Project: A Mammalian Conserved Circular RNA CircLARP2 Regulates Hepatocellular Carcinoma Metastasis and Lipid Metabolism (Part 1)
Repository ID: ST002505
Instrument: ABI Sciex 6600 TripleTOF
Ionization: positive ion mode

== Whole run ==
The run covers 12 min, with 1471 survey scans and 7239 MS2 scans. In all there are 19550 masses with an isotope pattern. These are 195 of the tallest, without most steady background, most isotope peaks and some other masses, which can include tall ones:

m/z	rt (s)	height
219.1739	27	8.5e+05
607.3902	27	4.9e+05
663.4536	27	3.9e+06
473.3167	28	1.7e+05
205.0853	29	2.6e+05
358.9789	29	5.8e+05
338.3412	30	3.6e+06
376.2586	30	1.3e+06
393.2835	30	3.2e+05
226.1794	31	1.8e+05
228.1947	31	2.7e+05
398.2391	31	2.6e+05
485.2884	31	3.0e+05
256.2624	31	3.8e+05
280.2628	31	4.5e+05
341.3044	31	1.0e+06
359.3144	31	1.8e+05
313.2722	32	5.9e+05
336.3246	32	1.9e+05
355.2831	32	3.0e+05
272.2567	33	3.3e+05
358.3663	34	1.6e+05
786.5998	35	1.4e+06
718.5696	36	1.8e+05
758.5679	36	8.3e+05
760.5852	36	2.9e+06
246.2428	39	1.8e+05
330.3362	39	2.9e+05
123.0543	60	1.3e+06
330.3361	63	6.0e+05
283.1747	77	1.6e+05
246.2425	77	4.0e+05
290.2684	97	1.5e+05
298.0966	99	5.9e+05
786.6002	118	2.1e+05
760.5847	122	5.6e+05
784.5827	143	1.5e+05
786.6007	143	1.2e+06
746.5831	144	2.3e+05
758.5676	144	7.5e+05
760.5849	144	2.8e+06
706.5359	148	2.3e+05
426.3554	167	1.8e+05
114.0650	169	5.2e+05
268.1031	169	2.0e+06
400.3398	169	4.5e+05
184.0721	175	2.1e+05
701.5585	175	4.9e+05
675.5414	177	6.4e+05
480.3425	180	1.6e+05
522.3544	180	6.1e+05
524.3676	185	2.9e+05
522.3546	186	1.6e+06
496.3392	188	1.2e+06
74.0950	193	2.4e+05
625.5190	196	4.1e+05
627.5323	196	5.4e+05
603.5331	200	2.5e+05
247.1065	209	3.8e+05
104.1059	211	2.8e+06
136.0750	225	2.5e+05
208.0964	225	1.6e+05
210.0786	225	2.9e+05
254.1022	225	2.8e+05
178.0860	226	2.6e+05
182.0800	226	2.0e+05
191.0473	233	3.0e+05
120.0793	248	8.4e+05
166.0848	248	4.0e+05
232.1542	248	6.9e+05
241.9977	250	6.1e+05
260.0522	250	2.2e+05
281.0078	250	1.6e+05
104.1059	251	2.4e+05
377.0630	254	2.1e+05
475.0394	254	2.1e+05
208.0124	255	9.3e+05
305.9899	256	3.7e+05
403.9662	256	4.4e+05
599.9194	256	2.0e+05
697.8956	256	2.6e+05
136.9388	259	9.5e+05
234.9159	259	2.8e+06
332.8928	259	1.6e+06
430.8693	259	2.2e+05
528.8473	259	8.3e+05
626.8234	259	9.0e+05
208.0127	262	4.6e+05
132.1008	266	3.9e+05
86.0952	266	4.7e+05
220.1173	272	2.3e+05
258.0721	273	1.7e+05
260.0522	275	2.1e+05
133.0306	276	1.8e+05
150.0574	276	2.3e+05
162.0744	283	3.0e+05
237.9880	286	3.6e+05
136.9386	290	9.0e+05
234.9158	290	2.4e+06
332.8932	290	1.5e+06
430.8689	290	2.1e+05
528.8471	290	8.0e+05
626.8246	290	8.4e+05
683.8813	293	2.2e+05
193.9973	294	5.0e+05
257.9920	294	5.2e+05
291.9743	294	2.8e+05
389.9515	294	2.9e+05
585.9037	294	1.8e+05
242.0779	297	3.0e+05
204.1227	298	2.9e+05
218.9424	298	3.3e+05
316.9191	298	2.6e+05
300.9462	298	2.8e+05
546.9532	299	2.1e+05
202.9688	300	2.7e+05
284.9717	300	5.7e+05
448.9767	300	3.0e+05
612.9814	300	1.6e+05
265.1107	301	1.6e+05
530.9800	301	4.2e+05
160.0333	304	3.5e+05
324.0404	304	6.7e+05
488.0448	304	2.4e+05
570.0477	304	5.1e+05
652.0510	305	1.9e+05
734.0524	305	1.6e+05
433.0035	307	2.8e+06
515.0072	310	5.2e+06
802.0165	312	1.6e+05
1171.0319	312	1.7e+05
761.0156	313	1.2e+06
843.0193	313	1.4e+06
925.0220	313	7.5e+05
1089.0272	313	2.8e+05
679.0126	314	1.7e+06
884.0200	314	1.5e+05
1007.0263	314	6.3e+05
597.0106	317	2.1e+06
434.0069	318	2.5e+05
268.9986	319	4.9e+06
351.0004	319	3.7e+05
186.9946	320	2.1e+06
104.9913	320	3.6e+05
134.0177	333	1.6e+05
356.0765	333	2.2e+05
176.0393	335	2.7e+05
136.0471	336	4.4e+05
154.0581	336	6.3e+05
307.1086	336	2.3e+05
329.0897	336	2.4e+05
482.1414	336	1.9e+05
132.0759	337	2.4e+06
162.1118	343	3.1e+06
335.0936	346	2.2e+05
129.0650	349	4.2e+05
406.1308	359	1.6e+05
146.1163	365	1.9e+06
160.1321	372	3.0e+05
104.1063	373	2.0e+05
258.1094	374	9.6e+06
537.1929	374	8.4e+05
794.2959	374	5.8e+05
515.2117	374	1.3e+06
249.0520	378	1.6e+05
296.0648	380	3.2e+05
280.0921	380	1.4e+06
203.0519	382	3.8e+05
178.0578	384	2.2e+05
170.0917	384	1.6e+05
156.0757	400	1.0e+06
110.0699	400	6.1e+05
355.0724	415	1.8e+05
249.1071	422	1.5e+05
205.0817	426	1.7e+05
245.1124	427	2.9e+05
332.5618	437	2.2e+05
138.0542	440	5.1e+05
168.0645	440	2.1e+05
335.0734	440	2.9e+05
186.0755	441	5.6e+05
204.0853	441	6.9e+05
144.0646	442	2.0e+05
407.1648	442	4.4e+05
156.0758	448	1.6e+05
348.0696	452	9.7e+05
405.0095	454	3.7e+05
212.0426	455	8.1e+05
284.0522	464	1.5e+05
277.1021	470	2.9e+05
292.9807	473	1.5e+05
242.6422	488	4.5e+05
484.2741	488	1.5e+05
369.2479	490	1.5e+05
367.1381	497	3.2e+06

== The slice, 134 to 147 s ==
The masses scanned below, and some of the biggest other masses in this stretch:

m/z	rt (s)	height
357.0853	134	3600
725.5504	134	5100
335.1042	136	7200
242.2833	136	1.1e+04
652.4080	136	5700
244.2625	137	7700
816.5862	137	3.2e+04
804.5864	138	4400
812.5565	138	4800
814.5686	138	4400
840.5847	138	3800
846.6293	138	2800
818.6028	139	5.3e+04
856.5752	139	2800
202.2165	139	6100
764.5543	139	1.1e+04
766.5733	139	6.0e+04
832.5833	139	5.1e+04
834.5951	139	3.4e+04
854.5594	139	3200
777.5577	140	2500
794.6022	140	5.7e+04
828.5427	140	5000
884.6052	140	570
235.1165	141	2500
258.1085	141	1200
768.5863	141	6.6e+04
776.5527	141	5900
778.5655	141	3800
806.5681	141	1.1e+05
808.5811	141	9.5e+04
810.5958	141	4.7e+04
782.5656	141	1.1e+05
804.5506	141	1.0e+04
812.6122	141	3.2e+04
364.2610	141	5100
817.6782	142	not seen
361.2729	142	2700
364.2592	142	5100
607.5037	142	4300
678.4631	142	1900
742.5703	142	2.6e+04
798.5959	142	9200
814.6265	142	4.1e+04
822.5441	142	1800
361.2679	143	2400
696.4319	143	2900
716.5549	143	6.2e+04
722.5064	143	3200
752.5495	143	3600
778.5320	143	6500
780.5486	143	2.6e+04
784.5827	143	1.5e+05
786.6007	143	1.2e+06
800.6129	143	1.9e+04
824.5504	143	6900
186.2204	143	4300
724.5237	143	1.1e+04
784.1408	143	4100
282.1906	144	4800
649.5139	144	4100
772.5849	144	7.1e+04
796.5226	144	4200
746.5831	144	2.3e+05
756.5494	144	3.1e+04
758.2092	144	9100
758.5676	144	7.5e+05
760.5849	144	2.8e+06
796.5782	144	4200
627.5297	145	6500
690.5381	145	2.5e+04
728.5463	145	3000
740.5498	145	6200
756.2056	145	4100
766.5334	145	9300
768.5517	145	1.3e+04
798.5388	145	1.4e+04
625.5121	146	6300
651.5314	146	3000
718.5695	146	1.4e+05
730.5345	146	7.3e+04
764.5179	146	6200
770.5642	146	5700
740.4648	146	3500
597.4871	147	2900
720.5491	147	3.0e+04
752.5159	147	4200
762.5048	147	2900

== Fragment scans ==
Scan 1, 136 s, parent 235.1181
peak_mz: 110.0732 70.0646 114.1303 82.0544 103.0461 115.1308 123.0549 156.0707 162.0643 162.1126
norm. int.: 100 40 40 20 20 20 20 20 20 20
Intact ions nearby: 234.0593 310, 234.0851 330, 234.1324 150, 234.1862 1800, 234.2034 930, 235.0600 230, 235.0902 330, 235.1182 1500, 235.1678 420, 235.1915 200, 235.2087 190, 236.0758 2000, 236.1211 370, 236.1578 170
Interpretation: [M+H]+ of C11H14N4O2; best candidate, uncertain: Cyclo(his-pro), O=C1C(Cc2cnc[nH]2)N=C(O)C2CCCN12. The spectrum may be mixed.

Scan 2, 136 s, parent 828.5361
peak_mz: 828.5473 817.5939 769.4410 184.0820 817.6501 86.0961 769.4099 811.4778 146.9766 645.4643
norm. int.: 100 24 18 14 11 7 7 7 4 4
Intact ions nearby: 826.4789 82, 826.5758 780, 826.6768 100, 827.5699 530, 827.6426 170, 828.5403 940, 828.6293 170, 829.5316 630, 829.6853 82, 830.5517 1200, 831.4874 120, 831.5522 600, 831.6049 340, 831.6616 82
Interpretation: Low-mass fragments fit 86.0961 C5H12N+. Often a marker: 86.0961 (leucine or isoleucine immonium); isomers are possible. Formula: undetermined. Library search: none.

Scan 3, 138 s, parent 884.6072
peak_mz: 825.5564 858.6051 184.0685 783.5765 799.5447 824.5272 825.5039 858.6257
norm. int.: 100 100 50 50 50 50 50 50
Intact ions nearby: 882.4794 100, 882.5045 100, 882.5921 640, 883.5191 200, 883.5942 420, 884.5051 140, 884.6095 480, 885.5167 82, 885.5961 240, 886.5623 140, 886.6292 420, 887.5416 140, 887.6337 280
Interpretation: Tentative composition C50H88NNaO8P+. Another ion of the same compound would help confirm this.

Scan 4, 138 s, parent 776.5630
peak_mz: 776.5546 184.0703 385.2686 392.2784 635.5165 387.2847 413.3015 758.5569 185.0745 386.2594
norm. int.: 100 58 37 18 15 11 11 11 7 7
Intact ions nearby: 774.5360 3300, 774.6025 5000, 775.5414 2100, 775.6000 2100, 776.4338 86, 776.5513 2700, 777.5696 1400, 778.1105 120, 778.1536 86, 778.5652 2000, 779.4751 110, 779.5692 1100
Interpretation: Tentative composition C45H79NO7P+. This scan alone may not settle the call. Confidence 0.86.
Assigned peaks: 776.5546 = C45H79NO7P+ (precursor) | 635.5165 = C39H72O4P+ (C6H7NO3 lost) | 392.2784 = C23H38NO4+ | 385.2686 = C18H42O6P+

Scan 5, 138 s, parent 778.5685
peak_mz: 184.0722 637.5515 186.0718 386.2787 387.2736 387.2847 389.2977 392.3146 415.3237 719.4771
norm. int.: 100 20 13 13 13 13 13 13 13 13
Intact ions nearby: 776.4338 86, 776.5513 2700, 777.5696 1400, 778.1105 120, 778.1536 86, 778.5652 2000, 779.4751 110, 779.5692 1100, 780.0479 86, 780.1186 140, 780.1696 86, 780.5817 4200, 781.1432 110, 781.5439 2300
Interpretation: Tentative composition C45H79NO7P+. The selected precursor is its M+2 isotope peak. Confidence 0.59.

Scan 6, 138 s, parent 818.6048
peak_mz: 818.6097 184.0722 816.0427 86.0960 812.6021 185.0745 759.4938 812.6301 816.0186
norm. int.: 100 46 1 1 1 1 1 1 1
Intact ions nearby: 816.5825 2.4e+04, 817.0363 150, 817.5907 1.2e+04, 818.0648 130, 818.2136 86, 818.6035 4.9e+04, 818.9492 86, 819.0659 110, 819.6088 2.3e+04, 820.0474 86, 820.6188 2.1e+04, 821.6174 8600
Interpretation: Lipid: PC O-40:7 (C48H84NO7P, [M+H]+).
Assigned peaks: 818.6097 = C48H85NO7P+ (precursor) | 184.0722 = C5H15NO4P+

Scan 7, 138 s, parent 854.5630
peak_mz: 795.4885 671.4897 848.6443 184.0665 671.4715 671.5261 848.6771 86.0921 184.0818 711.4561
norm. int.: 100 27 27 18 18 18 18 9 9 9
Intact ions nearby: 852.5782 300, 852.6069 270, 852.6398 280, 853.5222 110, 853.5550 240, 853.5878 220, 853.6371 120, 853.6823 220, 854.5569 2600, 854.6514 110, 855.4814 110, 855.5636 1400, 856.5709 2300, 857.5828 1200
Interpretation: Tentative composition C48H82NNaO8P+. Another ion of the same compound would help confirm this.

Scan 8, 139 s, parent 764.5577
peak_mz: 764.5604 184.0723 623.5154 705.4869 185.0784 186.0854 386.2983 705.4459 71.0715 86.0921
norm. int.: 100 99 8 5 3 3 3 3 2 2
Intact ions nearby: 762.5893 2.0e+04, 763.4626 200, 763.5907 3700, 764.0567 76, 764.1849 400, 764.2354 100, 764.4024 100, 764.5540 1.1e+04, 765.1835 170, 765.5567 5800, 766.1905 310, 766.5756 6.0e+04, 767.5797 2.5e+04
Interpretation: Likely formula C44H78NO7P ([M+H]+, ion C44H79NO7P+). Confidence 1.00. Likely class: Glycerophospholipids.
Assigned peaks: 764.5604 = C44H79NO7P+ (precursor) | 705.4869 = C41H70O7P+ (C3H9N lost) | 623.5154 = C38H72O4P+ (C6H7NO3 lost) | 184.0723 = C5H15NO4P+

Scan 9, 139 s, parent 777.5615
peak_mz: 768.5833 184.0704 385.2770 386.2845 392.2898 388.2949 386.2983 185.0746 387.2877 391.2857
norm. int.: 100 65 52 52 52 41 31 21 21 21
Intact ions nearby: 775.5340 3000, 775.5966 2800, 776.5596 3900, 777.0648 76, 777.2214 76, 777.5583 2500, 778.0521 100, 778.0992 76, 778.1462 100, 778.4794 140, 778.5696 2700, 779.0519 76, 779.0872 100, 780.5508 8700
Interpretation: Ion formula C45H79NO7P+; adduct and structure open. Confidence 0.90. Likely class: Glycerophospholipids. The selected precursor is its M+1 isotope peak.

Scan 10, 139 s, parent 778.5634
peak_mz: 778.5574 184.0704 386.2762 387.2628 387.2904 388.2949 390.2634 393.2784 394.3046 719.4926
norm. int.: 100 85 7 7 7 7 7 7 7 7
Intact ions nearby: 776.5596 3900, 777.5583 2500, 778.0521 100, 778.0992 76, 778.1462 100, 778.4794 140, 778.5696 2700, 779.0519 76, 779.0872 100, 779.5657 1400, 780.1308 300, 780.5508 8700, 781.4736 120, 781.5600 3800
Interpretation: Tentative composition C45H79NO7P+. The selected precursor is its M+2 isotope peak.

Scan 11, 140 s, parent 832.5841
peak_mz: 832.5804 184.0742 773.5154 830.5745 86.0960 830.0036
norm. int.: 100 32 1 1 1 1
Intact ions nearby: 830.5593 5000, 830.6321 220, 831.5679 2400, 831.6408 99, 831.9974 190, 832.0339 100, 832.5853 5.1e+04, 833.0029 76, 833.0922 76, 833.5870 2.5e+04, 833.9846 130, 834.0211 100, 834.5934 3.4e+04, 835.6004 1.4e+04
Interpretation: Ion formula C46H84NNaO8P+; adduct and structure open. Another ion of the same compound would help confirm this. Confidence 0.93.

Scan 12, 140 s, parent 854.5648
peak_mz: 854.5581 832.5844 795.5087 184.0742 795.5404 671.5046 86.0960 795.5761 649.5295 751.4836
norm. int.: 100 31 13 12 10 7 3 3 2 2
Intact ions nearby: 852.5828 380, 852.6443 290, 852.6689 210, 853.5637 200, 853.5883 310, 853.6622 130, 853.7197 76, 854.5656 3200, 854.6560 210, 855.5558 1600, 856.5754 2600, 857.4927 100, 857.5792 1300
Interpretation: Elutes with scan 11, and together they fit one molecule, C46H84NO8P, as [M+Na]+ there and [M+2Na-H]+ here. Without that clue: Ion formula C48H82NNaO8P+; adduct and structure open. Another ion of the same compound would help confirm this.

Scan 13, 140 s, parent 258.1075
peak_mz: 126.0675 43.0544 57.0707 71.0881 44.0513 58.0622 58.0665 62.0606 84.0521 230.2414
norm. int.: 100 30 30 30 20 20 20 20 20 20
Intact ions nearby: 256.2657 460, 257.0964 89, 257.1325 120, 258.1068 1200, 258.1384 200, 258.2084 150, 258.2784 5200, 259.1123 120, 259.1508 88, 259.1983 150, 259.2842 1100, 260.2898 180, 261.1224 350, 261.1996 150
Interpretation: Tentatively 5-Methylcytidine, Cc1cn(C2OC(CO)C(O)C2O)c(=O)nc1N or a related isomer (C10H15N3O5, [M+H]+). Confidence 0.57. The spectrum may be mixed.
Assigned peaks: 62.0606 = C2H8NO+ (C8H8N2O4 lost) | 57.0707 = C4H9+ | 43.0544 = C3H7+
Structure candidates for C10H15N3O5 [M+H]+, most likely first: 5-Methylcytidine, Cc1cn(C2OC(CO)C(O)C2O)c(=O)nc1N 0.33 | something else 0.67

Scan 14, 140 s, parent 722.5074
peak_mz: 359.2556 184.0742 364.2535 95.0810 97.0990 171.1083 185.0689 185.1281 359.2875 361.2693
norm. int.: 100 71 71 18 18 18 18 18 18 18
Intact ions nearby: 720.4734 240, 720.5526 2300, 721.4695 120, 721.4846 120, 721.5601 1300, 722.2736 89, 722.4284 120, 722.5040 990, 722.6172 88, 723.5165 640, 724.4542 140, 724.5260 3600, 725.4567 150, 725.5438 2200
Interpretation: Tentative composition C41H73NO7P+. Confidence 0.83. Likely class: Glycerophospholipids.
Assigned peaks: 359.2556 = C23H35O3+

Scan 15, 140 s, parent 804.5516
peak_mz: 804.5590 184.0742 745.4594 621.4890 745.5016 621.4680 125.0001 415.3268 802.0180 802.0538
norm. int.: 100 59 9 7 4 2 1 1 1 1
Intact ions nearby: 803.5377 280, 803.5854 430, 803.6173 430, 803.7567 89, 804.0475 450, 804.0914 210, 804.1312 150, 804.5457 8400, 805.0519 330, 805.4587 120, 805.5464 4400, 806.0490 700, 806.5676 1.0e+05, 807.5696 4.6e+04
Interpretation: [M+H]+ of PC 38:7, C46H78NO8P (rule-based lipid annotation).

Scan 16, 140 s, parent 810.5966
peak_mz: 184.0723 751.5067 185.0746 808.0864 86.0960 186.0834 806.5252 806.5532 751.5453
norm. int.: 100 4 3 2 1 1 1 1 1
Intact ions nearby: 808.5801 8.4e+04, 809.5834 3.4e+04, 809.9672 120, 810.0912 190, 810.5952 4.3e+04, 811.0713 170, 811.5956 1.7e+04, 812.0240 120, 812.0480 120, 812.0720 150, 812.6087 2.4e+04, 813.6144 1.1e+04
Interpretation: Comes out with scan 11, and together they fit one molecule, C46H84NO8P, as [M+Na]+ there and [M+H]+ here. [M+H]+ of PC 38:4, C46H84NO8P (rule-based lipid annotation).
Assigned peaks: 184.0723 = C5H15NO4P+

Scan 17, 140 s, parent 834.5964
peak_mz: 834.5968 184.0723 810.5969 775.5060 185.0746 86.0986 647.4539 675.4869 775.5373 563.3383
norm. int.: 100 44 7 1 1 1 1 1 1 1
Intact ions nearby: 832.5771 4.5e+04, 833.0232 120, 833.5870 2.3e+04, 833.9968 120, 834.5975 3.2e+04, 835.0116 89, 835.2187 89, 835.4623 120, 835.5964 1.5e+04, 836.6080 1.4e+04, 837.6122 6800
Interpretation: phosphatidylcholine; PC 40:6; C48H84NO8P; [M+H]+.
Assigned peaks: 834.5968 = C48H85NO8P+ (precursor) | 184.0723 = C5H15NO4P+

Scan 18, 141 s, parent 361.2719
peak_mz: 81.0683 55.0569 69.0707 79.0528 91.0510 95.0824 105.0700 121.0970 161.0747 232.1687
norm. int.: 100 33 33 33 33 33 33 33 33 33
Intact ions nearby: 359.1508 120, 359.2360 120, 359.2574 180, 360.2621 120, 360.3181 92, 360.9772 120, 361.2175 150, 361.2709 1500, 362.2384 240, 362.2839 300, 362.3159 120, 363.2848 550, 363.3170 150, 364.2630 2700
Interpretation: Tentative composition C23H37O3+. May be an in-source fragment. Much of the strong signal is not assigned to this ion.

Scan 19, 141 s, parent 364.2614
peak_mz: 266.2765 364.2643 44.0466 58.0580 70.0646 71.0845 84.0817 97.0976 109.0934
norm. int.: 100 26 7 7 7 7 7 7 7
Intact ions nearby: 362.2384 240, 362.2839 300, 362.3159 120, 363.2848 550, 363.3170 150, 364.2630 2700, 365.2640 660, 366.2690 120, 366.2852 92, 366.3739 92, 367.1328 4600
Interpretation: Tentative composition C18H39NO4P+. This scan alone may not settle the call. Much of the strong signal is not assigned to this ion.

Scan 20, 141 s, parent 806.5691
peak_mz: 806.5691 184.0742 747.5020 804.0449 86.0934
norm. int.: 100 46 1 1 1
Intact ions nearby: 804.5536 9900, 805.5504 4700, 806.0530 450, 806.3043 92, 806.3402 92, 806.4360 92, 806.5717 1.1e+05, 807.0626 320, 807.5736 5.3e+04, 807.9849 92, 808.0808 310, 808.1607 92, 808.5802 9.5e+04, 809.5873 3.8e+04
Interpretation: Tentative composition C44H82NNaO8P+. Confidence 0.77. Likely class: Glycerophospholipids. Another ion of the same compound would help confirm this.

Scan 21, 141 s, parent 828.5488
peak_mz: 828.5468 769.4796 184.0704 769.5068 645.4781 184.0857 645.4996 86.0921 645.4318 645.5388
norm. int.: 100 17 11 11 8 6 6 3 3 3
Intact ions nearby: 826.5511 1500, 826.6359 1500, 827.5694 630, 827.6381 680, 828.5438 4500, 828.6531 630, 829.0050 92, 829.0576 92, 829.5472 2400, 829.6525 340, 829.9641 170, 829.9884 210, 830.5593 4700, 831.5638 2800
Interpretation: Likely the lipid PC 38:6 (C46H80NO8P, [M+Na]+). Another ion of the same compound would help confirm this. Confidence 0.84.
Assigned peaks: 828.5468 = C46H80NNaO8P+ (precursor) | 769.5068 = C44H75NaO7P+ (C2H5NO lost) | 769.4796 = C43H71NaO8P+ (C3H9N lost)

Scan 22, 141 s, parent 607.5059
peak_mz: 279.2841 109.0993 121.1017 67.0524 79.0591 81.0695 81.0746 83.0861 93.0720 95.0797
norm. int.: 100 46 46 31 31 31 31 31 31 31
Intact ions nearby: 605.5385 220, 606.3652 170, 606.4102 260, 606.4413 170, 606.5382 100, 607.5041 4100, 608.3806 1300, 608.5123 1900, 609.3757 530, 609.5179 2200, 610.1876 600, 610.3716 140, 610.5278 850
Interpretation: Low-mass fragments fit 121.1017 C9H13+, 83.0861 C6H11+, 81.0695 C6H9+. Formula: undetermined. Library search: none.

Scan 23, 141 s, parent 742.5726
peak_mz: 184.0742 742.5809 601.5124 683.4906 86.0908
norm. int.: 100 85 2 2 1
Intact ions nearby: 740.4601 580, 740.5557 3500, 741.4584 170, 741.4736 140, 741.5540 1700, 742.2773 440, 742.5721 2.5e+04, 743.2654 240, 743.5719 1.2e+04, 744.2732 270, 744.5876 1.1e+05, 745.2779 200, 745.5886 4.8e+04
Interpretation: Likely formula C42H80NO7P ([M+H]+, ion C42H81NO7P+). Confidence 0.72. Likely class: Glycerophospholipids.

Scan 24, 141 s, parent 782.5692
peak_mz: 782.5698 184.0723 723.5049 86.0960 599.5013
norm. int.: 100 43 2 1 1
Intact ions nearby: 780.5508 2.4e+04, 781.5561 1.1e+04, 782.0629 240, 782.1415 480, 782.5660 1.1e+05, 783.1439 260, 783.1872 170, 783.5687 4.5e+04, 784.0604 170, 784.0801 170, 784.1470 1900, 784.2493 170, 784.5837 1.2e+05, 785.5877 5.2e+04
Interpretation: Tentative composition C44H81NO8P+. Confidence 0.55. Likely class: Glycerophospholipids.
Assigned peaks: 782.5698 = C44H81NO8P+ (precursor) | 184.0723 = C5H15NO4P+

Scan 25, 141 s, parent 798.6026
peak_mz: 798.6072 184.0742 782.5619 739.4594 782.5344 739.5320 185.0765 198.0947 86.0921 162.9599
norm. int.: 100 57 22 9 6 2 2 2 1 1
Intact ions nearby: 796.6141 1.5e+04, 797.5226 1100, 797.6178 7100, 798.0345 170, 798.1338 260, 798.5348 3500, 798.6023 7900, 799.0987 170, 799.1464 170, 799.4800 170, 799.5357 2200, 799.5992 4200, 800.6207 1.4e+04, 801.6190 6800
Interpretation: Formula: undetermined. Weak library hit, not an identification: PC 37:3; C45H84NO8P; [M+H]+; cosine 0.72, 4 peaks.

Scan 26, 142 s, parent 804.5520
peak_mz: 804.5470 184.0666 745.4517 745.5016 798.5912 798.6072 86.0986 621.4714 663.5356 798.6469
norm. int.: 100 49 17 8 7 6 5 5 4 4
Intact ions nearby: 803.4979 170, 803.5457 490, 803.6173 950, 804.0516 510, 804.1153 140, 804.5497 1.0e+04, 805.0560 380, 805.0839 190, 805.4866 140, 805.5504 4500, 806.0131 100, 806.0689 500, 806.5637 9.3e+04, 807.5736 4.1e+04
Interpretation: Ion formula C46H79NO8P+; adduct and structure open. This scan alone may not settle the call.

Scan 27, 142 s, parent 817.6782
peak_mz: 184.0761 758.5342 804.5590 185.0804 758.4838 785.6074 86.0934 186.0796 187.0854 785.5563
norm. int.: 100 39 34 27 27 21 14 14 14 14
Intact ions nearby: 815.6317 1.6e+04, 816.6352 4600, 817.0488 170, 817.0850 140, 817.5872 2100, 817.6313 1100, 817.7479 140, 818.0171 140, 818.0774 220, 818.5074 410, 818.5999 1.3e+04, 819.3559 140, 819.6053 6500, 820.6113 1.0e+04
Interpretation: Likely formula C46H90NO7P ([M+NH4]+, ion C46H94N2O7P+).

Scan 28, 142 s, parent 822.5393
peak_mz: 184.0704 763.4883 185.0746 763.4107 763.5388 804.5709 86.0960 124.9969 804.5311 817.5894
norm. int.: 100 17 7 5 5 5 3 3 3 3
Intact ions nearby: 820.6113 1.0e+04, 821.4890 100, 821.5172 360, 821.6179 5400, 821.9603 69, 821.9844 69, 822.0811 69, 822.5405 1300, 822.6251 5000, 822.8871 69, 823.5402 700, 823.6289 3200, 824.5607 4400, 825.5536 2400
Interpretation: Tentative composition C44H82KNO8P+. Another ion of the same compound would help confirm this. The spectrum may be mixed.

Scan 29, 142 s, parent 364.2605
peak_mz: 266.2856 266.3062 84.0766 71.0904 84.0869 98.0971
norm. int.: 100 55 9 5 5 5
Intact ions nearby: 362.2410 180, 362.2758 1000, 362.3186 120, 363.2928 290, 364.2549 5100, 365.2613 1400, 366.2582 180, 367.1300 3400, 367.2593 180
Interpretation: Likely the lipid SPBP 18:0;O2 (C18H40NO5P, [M+H-H2O]+). Confidence 0.74.
Assigned peaks: 266.2856 = C18H36N+ (H3PO4 lost) | 98.0971 = C6H12N+

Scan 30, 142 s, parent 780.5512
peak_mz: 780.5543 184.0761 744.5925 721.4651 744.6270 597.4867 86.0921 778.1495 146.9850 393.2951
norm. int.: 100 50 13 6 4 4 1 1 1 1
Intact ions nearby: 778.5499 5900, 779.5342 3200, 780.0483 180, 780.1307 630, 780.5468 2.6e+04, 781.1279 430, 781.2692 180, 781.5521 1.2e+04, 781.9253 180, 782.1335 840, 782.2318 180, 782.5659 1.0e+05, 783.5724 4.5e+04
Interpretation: Likely formula C44H78NO8P ([M+H]+, ion C44H79NO8P+). Confidence 0.94. Likely class: Glycerophospholipids.
Assigned peaks: 780.5543 = C44H79NO8P+ (precursor) | 184.0761 = C12H10NO+

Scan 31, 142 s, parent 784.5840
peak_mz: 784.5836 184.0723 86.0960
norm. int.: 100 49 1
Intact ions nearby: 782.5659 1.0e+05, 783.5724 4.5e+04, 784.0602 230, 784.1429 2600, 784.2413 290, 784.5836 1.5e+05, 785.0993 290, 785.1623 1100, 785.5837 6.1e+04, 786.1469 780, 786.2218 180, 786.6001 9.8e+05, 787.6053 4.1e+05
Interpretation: Elutes with scan 28, and together they fit one molecule, C44H82NO8P, as [M+K]+ there and [M+H]+ here. Likely the lipid PC 36:3 (C44H82NO8P, [M+H]+). Confidence 0.79.
Assigned peaks: 784.5836 = C44H83NO8P+ (precursor) | 184.0723 = C5H15NO4P+

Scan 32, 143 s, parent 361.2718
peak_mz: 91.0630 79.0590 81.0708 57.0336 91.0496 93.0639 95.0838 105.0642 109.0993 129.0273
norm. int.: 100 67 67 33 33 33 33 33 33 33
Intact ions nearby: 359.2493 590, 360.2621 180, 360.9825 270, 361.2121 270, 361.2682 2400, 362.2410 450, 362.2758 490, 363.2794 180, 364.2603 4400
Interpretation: Tentative composition C23H37O3+. This scan alone may not settle the call. Much of the strong signal is not assigned to this ion.

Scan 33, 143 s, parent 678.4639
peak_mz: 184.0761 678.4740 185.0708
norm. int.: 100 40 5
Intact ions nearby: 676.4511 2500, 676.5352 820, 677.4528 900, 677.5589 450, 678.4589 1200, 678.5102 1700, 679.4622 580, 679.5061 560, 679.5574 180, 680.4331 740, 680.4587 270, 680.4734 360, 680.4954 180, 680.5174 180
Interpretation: Likely the lipid PC 27:1;O (C35H68NO9P, [M+H]+). Confidence 0.71. The spectrum may be mixed.
Assigned peaks: 678.4740 = C35H69NO9P+ (precursor) | 184.0761 = C12H10NO+

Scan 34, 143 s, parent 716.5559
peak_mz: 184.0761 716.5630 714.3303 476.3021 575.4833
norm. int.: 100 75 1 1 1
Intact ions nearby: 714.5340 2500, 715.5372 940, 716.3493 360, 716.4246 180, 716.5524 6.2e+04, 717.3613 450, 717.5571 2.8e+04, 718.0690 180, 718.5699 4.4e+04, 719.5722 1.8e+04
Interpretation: Likely formula C40H78NO7P ([M+H]+, ion C40H79NO7P+). This scan alone may not settle the call. Confidence 0.88.
Assigned peaks: 716.5630 = C40H79NO7P+ (precursor) | 184.0761 = C12H10NO+

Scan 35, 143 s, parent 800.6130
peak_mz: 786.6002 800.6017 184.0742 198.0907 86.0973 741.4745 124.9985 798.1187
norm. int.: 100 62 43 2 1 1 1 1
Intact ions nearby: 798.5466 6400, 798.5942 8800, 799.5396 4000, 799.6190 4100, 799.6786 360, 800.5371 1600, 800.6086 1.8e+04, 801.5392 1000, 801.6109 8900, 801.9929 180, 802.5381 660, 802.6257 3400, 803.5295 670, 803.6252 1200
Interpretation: Tentative composition C45H87NO8P+.
Assigned peaks: 786.6002 = C44H85NO8P+ (CH2 lost)

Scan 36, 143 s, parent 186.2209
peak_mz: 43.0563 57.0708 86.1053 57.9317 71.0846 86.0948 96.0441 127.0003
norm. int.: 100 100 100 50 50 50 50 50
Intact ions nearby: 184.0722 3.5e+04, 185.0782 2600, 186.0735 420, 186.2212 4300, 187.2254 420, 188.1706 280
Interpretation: Ion formula C12H28N+; adduct and structure open. Much of the strong signal is not assigned to this ion.

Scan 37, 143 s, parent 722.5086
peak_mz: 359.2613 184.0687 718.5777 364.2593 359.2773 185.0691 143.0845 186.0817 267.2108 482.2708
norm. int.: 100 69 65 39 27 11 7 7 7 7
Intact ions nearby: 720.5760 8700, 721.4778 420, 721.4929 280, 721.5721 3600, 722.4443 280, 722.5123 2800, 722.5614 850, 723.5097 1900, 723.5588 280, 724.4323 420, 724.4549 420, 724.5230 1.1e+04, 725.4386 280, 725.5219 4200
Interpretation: Ion formula C41H73NO7P+; adduct and structure open.

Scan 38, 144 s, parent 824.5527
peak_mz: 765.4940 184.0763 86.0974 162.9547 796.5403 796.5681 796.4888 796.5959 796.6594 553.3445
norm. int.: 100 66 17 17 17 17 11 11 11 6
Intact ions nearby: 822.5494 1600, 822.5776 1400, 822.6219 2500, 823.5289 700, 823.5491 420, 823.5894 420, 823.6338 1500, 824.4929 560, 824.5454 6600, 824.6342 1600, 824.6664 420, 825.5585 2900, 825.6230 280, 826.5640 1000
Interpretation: Tentative composition C44H84KNO8P+. Another ion of the same compound would help confirm this.

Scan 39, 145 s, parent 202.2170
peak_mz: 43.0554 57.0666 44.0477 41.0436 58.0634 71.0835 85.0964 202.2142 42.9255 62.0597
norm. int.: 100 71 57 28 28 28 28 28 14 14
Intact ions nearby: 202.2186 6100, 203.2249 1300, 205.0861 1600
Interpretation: Ion formula C12H28NO+; adduct and structure open. This scan alone may not settle the call. Much of the strong signal is not assigned to this ion.

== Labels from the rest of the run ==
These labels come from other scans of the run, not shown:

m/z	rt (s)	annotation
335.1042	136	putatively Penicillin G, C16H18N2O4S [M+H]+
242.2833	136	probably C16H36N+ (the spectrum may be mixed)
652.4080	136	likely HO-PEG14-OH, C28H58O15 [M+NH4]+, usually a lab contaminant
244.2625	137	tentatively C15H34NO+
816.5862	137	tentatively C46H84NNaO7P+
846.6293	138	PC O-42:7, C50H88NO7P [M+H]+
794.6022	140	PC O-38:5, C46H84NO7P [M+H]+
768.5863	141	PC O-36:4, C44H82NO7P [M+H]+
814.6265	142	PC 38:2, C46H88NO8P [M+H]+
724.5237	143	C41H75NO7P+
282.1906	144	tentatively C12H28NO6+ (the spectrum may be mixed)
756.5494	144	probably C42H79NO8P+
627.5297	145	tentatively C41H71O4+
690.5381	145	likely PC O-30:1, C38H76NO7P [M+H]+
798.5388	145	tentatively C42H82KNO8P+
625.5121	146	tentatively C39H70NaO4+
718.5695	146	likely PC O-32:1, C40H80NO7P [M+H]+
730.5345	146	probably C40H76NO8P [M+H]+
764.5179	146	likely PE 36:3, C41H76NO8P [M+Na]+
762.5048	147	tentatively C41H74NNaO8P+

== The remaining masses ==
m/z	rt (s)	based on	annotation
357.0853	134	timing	probably [M+Na]+ of the molecule that gives 335.1042 (putatively Penicillin G)
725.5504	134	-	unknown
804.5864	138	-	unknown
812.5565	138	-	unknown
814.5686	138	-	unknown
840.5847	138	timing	probably [M+Na]+ of the molecule that gives 818.6028 (PC O-40:7)
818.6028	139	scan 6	PC O-40:7, C48H84NO7P [M+H]+
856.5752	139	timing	probably [M+Na]+ of the molecule that gives 834.5951 (PC 40:6)
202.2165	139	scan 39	probably C12H28NO+ (the spectrum may be mixed)
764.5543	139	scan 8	probably C44H78NO7P [M+H]+
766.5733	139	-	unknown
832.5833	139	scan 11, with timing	probably [M+Na]+ of the molecule that gives 810.5958 (PC 38:4)
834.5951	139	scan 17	PC 40:6, C48H84NO8P [M+H]+
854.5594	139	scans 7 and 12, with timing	tentatively C48H82NNaO8P+, though it may just be [M+2Na-H]+ of the molecule that gives 810.5958 (PC 38:4)
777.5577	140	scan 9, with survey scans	probably an isotope peak of 776.5527
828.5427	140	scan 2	unknown
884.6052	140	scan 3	tentatively C50H88NNaO8P+
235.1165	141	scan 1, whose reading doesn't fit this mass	unknown
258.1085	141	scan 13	tentatively 5-Methylcytidine or an isomer, C10H15N3O5 [M+H]+ (the spectrum may be mixed)
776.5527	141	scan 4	tentatively C45H79NO7P+
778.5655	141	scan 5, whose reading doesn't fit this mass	unknown
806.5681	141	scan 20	tentatively C44H82NNaO8P+
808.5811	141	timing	probably [M+Na]+ of the molecule that gives 824.5504 (tentatively C44H84NO8P)
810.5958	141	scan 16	PC 38:4, C46H84NO8P [M+H]+
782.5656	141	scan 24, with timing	tentatively C44H81NO8P+, though it may just be [M+Na]+ of the molecule that gives 798.5388 (tentatively C42H82NO8P)
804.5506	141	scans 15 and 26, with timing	PC 38:7, C46H78NO8P [M+H]+, though it may just be [M+2Na-H]+ of the molecule that gives 798.5388 (tentatively C42H82NO8P)
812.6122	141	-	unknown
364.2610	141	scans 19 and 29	likely SPBP 18:0;O2, C18H40NO5P [M+H-H2O]+
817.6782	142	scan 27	probably C46H90NO7P [M+NH4]+ (not in the survey scan, so doubtful)
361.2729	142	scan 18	tentatively C23H37O3+ (the spectrum may be mixed)
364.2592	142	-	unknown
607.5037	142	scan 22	unknown
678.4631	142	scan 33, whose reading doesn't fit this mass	unknown
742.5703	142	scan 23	probably C42H80NO7P [M+H]+
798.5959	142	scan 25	unknown
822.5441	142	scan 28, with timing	probably [M+K]+ of the molecule that gives 784.5827 (likely PC 36:3)
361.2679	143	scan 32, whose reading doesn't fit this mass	unknown
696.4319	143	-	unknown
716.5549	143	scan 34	probably C40H78NO7P [M+H]+
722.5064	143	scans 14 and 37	tentatively C41H73NO7P+
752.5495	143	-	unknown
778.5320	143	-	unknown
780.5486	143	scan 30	probably C44H78NO8P [M+H]+
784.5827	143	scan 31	likely PC 36:3, C44H82NO8P [M+H]+
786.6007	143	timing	probably [M+H]+ of the molecule that gives 824.5504 (tentatively C44H84NO8P)
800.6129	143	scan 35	tentatively C45H87NO8P+
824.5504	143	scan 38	tentatively C44H84KNO8P+, which with 786.6007 and 808.5811 fits [M+K]+ of C44H84NO8P
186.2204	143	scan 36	probably C12H28N+ (the spectrum may be mixed)
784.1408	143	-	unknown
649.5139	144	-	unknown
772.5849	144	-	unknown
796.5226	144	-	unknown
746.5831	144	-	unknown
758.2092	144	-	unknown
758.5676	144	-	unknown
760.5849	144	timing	probably [M+H]+ of the molecule that gives 798.5388 (tentatively C42H82NO8P)
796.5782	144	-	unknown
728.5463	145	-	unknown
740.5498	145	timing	probably [M+Na]+ of the molecule that gives 718.5695 (likely PC O-32:1)
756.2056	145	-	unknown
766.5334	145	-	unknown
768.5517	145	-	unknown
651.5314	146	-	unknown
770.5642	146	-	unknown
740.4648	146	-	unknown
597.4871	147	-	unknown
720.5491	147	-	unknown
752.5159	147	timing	probably [M+Na]+ of the molecule that gives 730.5345 (C40H76NO8P)

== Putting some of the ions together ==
- At 136 s, 2 masses probably come from one molecule, putatively Penicillin G (C16H18N2O4S): 335.1042 [M+H]+ and 357.0853 [M+Na]+.
- At 139 s, 2 masses probably come from one molecule, PC O-40:7 (C48H84NO7P): 818.6028 [M+H]+ and 840.5847 [M+Na]+.
- At 139 s, 2 masses probably come from one molecule, PC 40:6 (C48H84NO8P): 834.5951 [M+H]+ and 856.5752 [M+Na]+.
- At 141 s, 2 masses probably come from one molecule, PC 38:4 (C46H84NO8P): 810.5958 [M+H]+ and 832.5833 [M+Na]+.
- At 143 s, 2 masses probably come from one molecule, likely PC 36:3 (C44H82NO8P): 784.5827 [M+H]+ and 822.5441 [M+K]+.
- At 143 s, 3 masses probably come from one molecule, C44H84NO8P: 824.5504 [M+K]+, 786.6007 [M+H]+ and 808.5811 [M+Na]+.
- At 145 s, 2 masses probably come from one molecule, C42H82NO8P: 798.5388 [M+K]+ and 760.5849 [M+H]+.
- At 146 s, 2 masses probably come from one molecule, likely PC O-32:1 (C40H80NO7P): 718.5695 [M+H]+ and 740.5498 [M+Na]+.
- At 146 s, 2 masses probably come from one molecule, C40H76NO8P: 730.5345 [M+H]+ and 752.5159 [M+Na]+.